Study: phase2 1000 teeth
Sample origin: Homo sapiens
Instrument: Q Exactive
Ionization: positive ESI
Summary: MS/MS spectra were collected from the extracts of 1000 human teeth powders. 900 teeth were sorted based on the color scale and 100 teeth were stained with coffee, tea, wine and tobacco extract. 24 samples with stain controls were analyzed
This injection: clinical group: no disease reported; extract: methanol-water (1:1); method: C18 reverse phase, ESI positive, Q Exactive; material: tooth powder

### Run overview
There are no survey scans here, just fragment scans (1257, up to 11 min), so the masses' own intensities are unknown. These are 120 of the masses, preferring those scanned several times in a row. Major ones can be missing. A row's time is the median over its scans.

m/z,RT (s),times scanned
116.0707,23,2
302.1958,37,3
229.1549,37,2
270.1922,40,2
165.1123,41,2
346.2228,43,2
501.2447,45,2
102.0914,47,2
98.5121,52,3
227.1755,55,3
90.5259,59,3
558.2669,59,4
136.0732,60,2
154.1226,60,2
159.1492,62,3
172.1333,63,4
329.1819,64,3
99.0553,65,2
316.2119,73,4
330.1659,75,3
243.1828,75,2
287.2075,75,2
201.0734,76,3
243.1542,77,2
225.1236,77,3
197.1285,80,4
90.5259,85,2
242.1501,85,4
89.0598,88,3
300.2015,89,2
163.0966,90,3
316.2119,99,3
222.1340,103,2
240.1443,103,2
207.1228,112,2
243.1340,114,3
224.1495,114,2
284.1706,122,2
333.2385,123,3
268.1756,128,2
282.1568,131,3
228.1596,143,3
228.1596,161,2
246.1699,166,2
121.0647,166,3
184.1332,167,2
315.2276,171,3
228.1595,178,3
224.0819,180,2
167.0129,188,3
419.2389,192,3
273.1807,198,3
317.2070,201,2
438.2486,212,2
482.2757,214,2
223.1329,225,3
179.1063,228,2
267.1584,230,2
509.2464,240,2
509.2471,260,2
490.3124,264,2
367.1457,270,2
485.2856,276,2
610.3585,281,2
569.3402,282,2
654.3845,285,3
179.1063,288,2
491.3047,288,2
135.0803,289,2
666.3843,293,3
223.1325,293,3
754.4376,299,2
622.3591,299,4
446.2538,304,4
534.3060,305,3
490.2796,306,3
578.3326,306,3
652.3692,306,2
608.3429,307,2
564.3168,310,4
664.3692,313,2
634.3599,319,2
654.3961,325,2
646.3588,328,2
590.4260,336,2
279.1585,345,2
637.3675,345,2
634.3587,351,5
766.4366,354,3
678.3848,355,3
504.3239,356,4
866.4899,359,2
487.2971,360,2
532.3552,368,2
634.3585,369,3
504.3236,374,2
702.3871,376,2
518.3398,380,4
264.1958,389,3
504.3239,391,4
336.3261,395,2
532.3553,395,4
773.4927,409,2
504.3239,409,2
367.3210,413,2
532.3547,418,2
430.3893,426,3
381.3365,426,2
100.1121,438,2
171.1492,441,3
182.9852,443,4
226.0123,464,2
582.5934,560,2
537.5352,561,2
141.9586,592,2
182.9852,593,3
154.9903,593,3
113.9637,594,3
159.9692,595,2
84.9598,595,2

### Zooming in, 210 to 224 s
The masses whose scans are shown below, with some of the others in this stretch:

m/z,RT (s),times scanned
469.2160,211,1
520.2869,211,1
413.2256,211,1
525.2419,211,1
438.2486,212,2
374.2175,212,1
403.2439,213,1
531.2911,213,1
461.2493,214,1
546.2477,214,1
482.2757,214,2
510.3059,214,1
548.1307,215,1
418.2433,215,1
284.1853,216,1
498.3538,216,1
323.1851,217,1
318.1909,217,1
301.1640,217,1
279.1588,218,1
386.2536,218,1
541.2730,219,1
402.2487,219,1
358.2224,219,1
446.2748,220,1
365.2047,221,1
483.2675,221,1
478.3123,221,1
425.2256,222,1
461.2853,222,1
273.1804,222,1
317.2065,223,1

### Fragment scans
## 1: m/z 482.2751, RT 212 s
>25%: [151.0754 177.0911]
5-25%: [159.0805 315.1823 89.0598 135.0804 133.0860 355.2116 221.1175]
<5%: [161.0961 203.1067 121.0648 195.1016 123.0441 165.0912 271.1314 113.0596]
C25H40NO8+; most likely C25H36O8 as [M+NH4]+. No structure assigned.
Annotated peaks: 355.2116 C19H31O6+ | 315.1823 C19H25NO3+• | 221.1175 C13H17O3+ | 203.1067 C13H15O2+ | 177.0911 C11H13O2+ | 161.0961 C11H13O+ | 159.0805 C11H11O+ | 151.0754 C9H11O2+ | 135.0804 C9H11O+ | 133.0860 C6H13O3+ | 89.0598 C4H9O2+

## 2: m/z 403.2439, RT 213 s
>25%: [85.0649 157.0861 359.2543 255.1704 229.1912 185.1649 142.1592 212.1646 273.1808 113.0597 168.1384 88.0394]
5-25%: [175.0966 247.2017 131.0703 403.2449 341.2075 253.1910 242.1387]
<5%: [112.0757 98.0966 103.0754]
C19H35N2O7+; most likely C19H34N2O7 as [M+H]+. No structure assigned.
Annotated peaks: 403.2449 C19H35N2O7+ precursor | 359.2543 C18H35N2O5+ (loss of CO2) | 341.2075 C17H29N2O5+ (loss of C2H6O2) | 273.1808 C13H25N2O4+ | 255.1704 C13H23N2O3+ | 253.1910 C14H25N2O2+ | 247.2017 C12H27N2O3+ | 242.1387 C12H20NO4+ | 229.1912 C12H25N2O2+ | 212.1646 C12H22NO2+ | 185.1649 C10H21N2O+ | 175.0966 C8H15O4+ | 168.1384 C10H18NO+ | 157.0861 C8H13O3+ | 142.1592 C9H20N+ | 131.0703 C6H11O3+ | 113.0597 C6H9O2+ | 112.0757 C6H10NO+ | 88.0394 C3H6NO2+ | 85.0649 C5H9O+

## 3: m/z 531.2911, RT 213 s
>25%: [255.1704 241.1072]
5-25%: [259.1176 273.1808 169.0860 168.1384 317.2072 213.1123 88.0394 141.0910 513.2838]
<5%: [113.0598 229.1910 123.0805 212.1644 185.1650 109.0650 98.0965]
Best ion formula, uncertain: C25H43N2O10+.
Annotated peaks: 317.2072 C15H29N2O5+ | 273.1808 C13H25N2O4+ | 259.1176 C12H19O6+ | 255.1704 C13H23N2O3+ | 241.1072 C12H17O5+ | 213.1123 C11H17O4+ | 169.0860 C9H13O3+ | 168.1384 C10H18NO+ | 141.0910 C8H13O2+ | 113.0598 C6H9O2+ | 88.0394 C3H6NO2+

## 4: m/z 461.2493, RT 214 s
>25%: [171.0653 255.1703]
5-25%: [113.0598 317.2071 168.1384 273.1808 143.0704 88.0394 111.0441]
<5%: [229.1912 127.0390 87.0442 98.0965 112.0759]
Best ion formula, uncertain: C21H37N2O9+.
Annotated peaks: 317.2071 C15H29N2O5+ | 273.1808 C13H25N2O4+ | 255.1703 C13H23N2O3+ | 171.0653 C8H11O4+ | 168.1384 C10H18NO+ | 143.0704 C7H11O3+ | 113.0598 C6H9O2+ | 111.0441 C6H7O2+ | 88.0394 C3H6NO2+

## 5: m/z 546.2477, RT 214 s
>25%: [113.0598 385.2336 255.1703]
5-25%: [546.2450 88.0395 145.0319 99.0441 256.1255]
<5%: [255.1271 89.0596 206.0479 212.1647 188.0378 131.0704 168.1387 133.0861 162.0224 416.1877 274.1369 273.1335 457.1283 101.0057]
Small ions: 113.0598 C6H9O2+, 99.0441 C5H7O2+, 88.0395 C3H6NO2+. Candidate ion formulas, none certain: C24H40N3O9S+, score 0.11.

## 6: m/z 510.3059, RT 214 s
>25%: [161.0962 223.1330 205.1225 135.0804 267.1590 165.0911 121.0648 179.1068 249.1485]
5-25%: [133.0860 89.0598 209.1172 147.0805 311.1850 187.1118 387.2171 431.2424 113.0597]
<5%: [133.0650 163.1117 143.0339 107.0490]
Tentatively CC(C)(c1ccc(OCCOCCOCCO)cc1)c1ccc(OCCOCCOCCO)cc1 or a related isomer (C27H40O8, [M+NH4]+).
Chance of each structure for C27H40O8 [M+NH4]+: 0.36 CC(C)(c1ccc(OCCOCCOCCO)cc1)c1ccc(OCCOCCOCCO)cc1 | 0.64 other
Annotated peaks: 431.2424 C25H35O6+ | 311.1850 C17H27O5+ | 267.1590 C15H23O4+ | 249.1485 C15H21O3+ | 223.1330 C13H19O3+ | 209.1172 C12H17O3+ | 205.1225 C13H17O2+ | 187.1118 C13H15O+ | 179.1068 C11H15O2+ | 165.0911 C10H13O2+ | 163.1117 C11H15O+ | 161.0962 C11H13O+ | 147.0805 C10H11O+ | 135.0804 C9H11O+ | 133.0650 C9H9O+ | 121.0648 C8H9O+ | 113.0597 C6H9O2+

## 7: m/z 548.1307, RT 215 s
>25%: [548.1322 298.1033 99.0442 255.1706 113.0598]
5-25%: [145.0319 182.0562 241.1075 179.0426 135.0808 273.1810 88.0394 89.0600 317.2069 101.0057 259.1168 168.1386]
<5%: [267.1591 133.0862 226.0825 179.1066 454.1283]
Small ions: 168.1386 C10H18NO+, 135.0808 C9H11O+, 133.0862 C6H13O3+, 113.0598 C6H9O2+, 99.0442 C5H7O2+, 89.0600 C4H9O2+, 88.0394 C3H6NO2+.

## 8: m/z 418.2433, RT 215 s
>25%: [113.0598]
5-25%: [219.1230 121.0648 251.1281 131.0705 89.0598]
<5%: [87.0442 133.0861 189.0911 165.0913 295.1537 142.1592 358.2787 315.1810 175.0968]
C20H36NO8+; most likely C20H32O8 as [M+NH4]+. No structure assigned.
Annotated peaks: 219.1230 C10H19O5+ | 133.0861 C6H13O3+ | 131.0705 C6H11O3+ | 121.0648 C8H9O+ | 113.0598 C6H9O2+ | 89.0598 C4H9O2+ | 87.0442 C4H7O2+

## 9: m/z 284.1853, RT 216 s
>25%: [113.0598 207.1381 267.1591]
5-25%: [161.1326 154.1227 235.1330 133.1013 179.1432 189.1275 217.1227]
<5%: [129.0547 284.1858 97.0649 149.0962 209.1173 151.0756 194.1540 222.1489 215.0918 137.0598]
Ion formula C15H26NO4+; adduct and structure open.
Annotated peaks: 284.1858 C15H26NO4+ precursor | 267.1591 C15H23O4+ (loss of NH3) | 235.1330 C14H19O3+ | 217.1227 C14H17O2+ | 207.1381 C13H19O2+ (loss of C2H7NO2) | 189.1275 C13H17O+ | 179.1432 C12H19O+ | 161.1326 C12H17+ | 154.1227 C9H16NO+ | 133.1013 C10H13+ | 129.0547 C6H9O3+ | 113.0598 C6H9O2+ | 97.0649 C6H9O+

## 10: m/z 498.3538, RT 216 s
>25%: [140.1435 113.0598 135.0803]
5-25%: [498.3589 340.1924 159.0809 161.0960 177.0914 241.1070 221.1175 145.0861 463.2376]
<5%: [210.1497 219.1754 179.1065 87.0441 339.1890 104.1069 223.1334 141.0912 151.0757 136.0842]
Small ions: 145.0861 C7H13O3+, 140.1435 C9H18N+, 113.0598 C6H9O2+. Candidate ion formulas, none certain: C26H48N3O6+, score 0.21.

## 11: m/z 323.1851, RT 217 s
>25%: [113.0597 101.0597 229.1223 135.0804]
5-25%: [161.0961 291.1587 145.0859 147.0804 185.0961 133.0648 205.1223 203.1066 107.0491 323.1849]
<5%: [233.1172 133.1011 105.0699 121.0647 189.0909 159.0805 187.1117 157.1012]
Best ion formula, uncertain: C18H27O5+.
Annotated peaks: 323.1849 C18H27O5+ precursor | 291.1587 C17H23O4+ (loss of CH4O) | 233.1172 C14H17O3+ (loss of C4H10O2) | 229.1223 C15H17O2+ | 205.1223 C13H17O2+ | 203.1066 C13H15O2+ | 161.0961 C11H13O+ | 147.0804 C10H11O+ | 145.0859 C7H13O3+ | 135.0804 C9H11O+ | 133.1011 C10H13+ | 133.0648 C9H9O+ | 113.0597 C6H9O2+ | 107.0491 C7H7O+ | 101.0597 C5H9O2+

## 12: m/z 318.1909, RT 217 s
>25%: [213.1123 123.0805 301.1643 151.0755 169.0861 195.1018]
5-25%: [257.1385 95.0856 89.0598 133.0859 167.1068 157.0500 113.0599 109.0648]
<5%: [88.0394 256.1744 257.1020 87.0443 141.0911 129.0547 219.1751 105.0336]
C15H28NO6+; most likely C15H24O6 as [M+NH4]+. No structure assigned.
Annotated peaks: 301.1643 C15H25O6+ (loss of NH3) | 257.1385 C13H21O5+ (loss of C2H7NO) | 213.1123 C11H17O4+ | 169.0861 C9H13O3+ | 167.1068 C10H15O2+ | 157.0500 C7H9O4+ | 151.0755 C9H11O2+ | 133.0859 C6H13O3+ | 123.0805 C8H11O+ | 113.0599 C6H9O2+ | 109.0648 C7H9O+ | 95.0856 C7H11+ | 89.0598 C4H9O2+

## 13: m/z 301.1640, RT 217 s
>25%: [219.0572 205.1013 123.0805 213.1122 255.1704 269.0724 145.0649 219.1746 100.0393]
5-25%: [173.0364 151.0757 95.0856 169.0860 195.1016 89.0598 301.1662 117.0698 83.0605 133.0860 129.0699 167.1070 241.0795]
Elutes with scan 12, and together they fit one molecule, C15H24O6, as [M+NH4]+ there and [M+H]+ here. The ion is then C15H25O6+.

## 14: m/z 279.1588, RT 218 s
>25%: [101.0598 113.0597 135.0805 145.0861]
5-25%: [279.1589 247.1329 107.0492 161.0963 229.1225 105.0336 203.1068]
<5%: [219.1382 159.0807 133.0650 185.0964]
Best ion formula, uncertain: C16H23O4+.
Annotated peaks: 279.1589 C16H23O4+ precursor | 247.1329 C15H19O3+ (loss of CH4O) | 229.1225 C15H17O2+ | 219.1382 C14H19O2+ (loss of C2H4O2) | 203.1068 C13H15O2+ (loss of C3H8O2) | 161.0963 C11H13O+ | 145.0861 C7H13O3+ | 135.0805 C9H11O+ | 113.0597 C6H9O2+ | 107.0492 C7H7O+ | 105.0336 C7H5O+ | 101.0598 C5H9O2+

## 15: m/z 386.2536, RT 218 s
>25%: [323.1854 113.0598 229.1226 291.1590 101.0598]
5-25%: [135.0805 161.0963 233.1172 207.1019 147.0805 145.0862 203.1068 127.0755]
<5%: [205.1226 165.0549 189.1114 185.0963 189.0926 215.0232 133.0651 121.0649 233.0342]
Best ion formula, uncertain: C20H36NO6+.
Annotated peaks: 323.1854 C18H27O5+ | 291.1590 C17H23O4+ | 207.1019 C12H15O3+ | 205.1226 C13H17O2+ | 203.1068 C13H15O2+ | 165.0549 C9H9O3+ | 161.0963 C11H13O+ | 147.0805 C10H11O+ | 145.0862 C7H13O3+ | 135.0805 C9H11O+ | 127.0755 C7H11O2+ | 113.0598 C6H9O2+ | 101.0598 C5H9O2+

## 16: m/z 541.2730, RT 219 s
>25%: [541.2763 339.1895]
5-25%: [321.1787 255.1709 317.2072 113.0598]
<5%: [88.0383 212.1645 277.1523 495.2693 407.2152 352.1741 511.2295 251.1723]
C24H42N2NaO10+; most likely C24H42N2O10 as [M+Na]+. No structure assigned. This ion alone may not settle the call.
Annotated peaks: 541.2763 C24H42N2NaO10+ precursor | 339.1895 C15H28N2NaO5+ | 321.1787 C15H26N2NaO4+ | 317.2072 C15H29N2O5+ | 277.1523 C13H22N2NaO3+ | 212.1645 C12H22NO2+ | 113.0598 C6H9O2+

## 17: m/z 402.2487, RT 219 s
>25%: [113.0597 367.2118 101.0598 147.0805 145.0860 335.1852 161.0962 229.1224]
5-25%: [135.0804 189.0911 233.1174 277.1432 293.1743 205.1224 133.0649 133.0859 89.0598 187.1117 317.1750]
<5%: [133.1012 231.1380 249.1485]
Precursor loses H2O + NH3 to 367.2118. Candidate ion formulas, none certain: C20H36NO7+, score 0.52. Top candidate: [M+NH4]+ of C20H32O7. Under C20H36NO7+: peaks explained: 367.2118 C20H31O6+, 335.1852 C19H27O5+, 317.1750 C19H25O4+, 293.1743 C17H25O4+, 205.1224 C13H17O2+, 189.0911 C12H13O2+, 187.1117 C13H15O+, 161.0962 C11H13O+, 147.0805 C10H11O+, 145.0860 C7H13O3+, 135.0804 C9H11O+, 133.1012 C10H13+, 133.0859 C6H13O3+, 133.0649 C9H9O+, 113.0597 C6H9O2+, 101.0598 C5H9O2+, 89.0598 C4H9O2+.

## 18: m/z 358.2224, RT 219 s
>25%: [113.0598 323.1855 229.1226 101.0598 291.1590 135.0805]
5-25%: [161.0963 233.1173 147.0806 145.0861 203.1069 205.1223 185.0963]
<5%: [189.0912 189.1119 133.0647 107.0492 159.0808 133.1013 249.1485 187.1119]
Best ion formula, uncertain: C18H32NO6+.
Annotated peaks: 323.1855 C18H27O5+ (loss of H2O + NH3) | 291.1590 C17H23O4+ | 229.1226 C15H17O2+ | 189.1119 C9H17O4+ | 189.0912 C12H13O2+ | 185.0963 C13H13O+ | 161.0963 C11H13O+ | 147.0806 C10H11O+ | 145.0861 C7H13O3+ | 135.0805 C9H11O+ | 133.0647 C9H9O+ | 113.0598 C6H9O2+ | 101.0598 C5H9O2+

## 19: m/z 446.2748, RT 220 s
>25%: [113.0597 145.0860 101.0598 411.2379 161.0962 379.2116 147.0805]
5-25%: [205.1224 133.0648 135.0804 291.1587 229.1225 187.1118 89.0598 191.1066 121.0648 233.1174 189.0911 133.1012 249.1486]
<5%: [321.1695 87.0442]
Best ion formula, uncertain: C22H40NO8+.
Annotated peaks: 411.2379 C22H35O7+ (loss of H2O + NH3) | 379.2116 C21H31O6+ | 233.1174 C14H17O3+ | 229.1225 C15H17O2+ | 205.1224 C13H17O2+ | 191.1066 C12H15O2+ | 189.0911 C12H13O2+ | 187.1118 C13H15O+ | 161.0962 C11H13O+ | 147.0805 C10H11O+ | 145.0860 C7H13O3+ | 135.0804 C9H11O+ | 133.1012 C10H13+ | 133.0648 C9H9O+ | 121.0648 C8H9O+ | 113.0597 C6H9O2+ | 101.0598 C5H9O2+ | 89.0598 C4H9O2+ | 87.0442 C4H7O2+

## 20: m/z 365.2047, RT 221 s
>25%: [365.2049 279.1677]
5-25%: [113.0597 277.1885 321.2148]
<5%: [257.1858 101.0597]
Precursor loses CO2 to 321.2148. Small ions: 113.0597 C6H9O2+.

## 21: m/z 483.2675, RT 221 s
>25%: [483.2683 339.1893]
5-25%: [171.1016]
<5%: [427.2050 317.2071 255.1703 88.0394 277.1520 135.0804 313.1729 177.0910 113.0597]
C22H40N2NaO8+; most likely C22H40N2O8 as [M+Na]+. No structure assigned. Class: Carboxylic acids and derivatives.
Annotated peaks: 483.2683 C22H40N2NaO8+ precursor | 427.2050 C18H32N2NaO8+ (loss of C4H8) | 339.1893 C15H28N2NaO5+ | 317.2071 C15H29N2O5+ | 255.1703 C13H23N2O3+ | 171.1016 C9H15O3+

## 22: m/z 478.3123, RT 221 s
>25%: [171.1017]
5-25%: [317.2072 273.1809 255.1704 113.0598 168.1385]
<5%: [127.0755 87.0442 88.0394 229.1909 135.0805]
Appears at about the same time as scan 21, and the two masses fit one molecule, C22H40N2O8, as [M+Na]+ there and [M+NH4]+ here. The ion is then C22H44N3O8+.
Annotated peaks: 317.2072 C15H29N2O5+ | 273.1809 C13H25N2O4+ | 255.1704 C13H23N2O3+ | 171.1017 C9H15O3+ | 168.1385 C10H18NO+ | 127.0755 C7H11O2+ | 113.0598 C6H9O2+

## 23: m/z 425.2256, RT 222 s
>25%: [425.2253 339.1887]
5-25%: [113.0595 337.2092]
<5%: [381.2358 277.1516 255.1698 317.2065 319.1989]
C19H34N2NaO7+; most likely C19H34N2O7 as [M+Na]+. No structure assigned. Class: Carboxylic acids and derivatives.
Chance of each structure for C19H34N2O7 [M+Na]+: 0.11 C=C(C)C(=O)OCCOC(=O)NCC(C)(C)CC(C)CCNC(=O)OCCO | 0.09 C=C(C)C(=O)OCCOC(=O)NCCC(C)CC(C)(C)CNC(=O)OCCO | 0.07 C=C(C)C(=O)OCCOC(=O)NCC(C)CC(C)(C)CCNC(=O)OCCO (in silico) | 0.06 C=C(C)C(=O)OCCOC(=O)NCCC(C)(C)CC(C)CNC(=O)OCCO (in silico) | 0.67 other
Annotated peaks: 425.2253 C19H34N2NaO7+ precursor | 381.2358 C18H34N2NaO5+ (loss of CO2) | 339.1887 C15H28N2NaO5+ (loss of C4H6O2) | 337.2092 C16H30N2NaO4+ (loss of C3H4O3) | 277.1516 C13H22N2NaO3+ | 113.0595 C6H9O2+

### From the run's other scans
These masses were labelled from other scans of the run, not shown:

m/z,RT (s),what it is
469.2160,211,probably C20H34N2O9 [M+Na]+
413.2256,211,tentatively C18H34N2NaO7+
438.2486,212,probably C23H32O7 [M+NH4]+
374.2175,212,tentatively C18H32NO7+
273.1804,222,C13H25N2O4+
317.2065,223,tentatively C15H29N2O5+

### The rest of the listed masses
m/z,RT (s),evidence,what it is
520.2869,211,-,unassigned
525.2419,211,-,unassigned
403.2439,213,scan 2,probably C19H34N2O7 [M+H]+
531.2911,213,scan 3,tentatively C25H43N2O10+
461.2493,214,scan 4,tentatively C21H37N2O9+
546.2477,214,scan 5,unassigned
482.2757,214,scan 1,probably C25H36O8 [M+NH4]+
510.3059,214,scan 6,"tentatively CC(C)(c1ccc(OCCOCCOCCO)cc1)c1ccc(OCCOCCOCCO)cc1 or an isomer, C27H40O8 [M+NH4]+, usually a lab contaminant"
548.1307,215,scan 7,unassigned
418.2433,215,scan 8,probably C20H32O8 [M+NH4]+
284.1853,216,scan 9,C15H26NO4+
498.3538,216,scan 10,unassigned
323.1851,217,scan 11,tentatively C18H27O5+
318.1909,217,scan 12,probably C15H24O6 [M+NH4]+
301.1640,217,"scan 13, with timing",probably [M+H]+ of the molecule that gives 318.1909 (C15H24O6)
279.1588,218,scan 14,tentatively C16H23O4+
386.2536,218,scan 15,tentatively C20H36NO6+
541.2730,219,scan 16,probably C24H42N2O10 [M+Na]+
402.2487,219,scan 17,unassigned
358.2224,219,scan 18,tentatively C18H32NO6+
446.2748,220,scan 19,tentatively C22H40NO8+
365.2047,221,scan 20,unassigned
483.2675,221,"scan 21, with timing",probably [M+Na]+ of the molecule that gives 478.3123 (C22H40N2O8)
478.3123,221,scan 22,probably C22H40N2O8 [M+NH4]+
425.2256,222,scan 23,probably C19H34N2O7 [M+Na]+
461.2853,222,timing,probably [M+H]+ of the molecule that gives 478.3123 (C22H40N2O8)

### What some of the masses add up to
- At 217 s, 2 masses probably come from one molecule, C15H24O6: 318.1909 [M+NH4]+ and 301.1640 [M+H]+.
- At 221 s, 3 masses probably come from one molecule, C22H40N2O8: 478.3123 [M+NH4]+, 461.2853 [M+H]+ and 483.2675 [M+Na]+.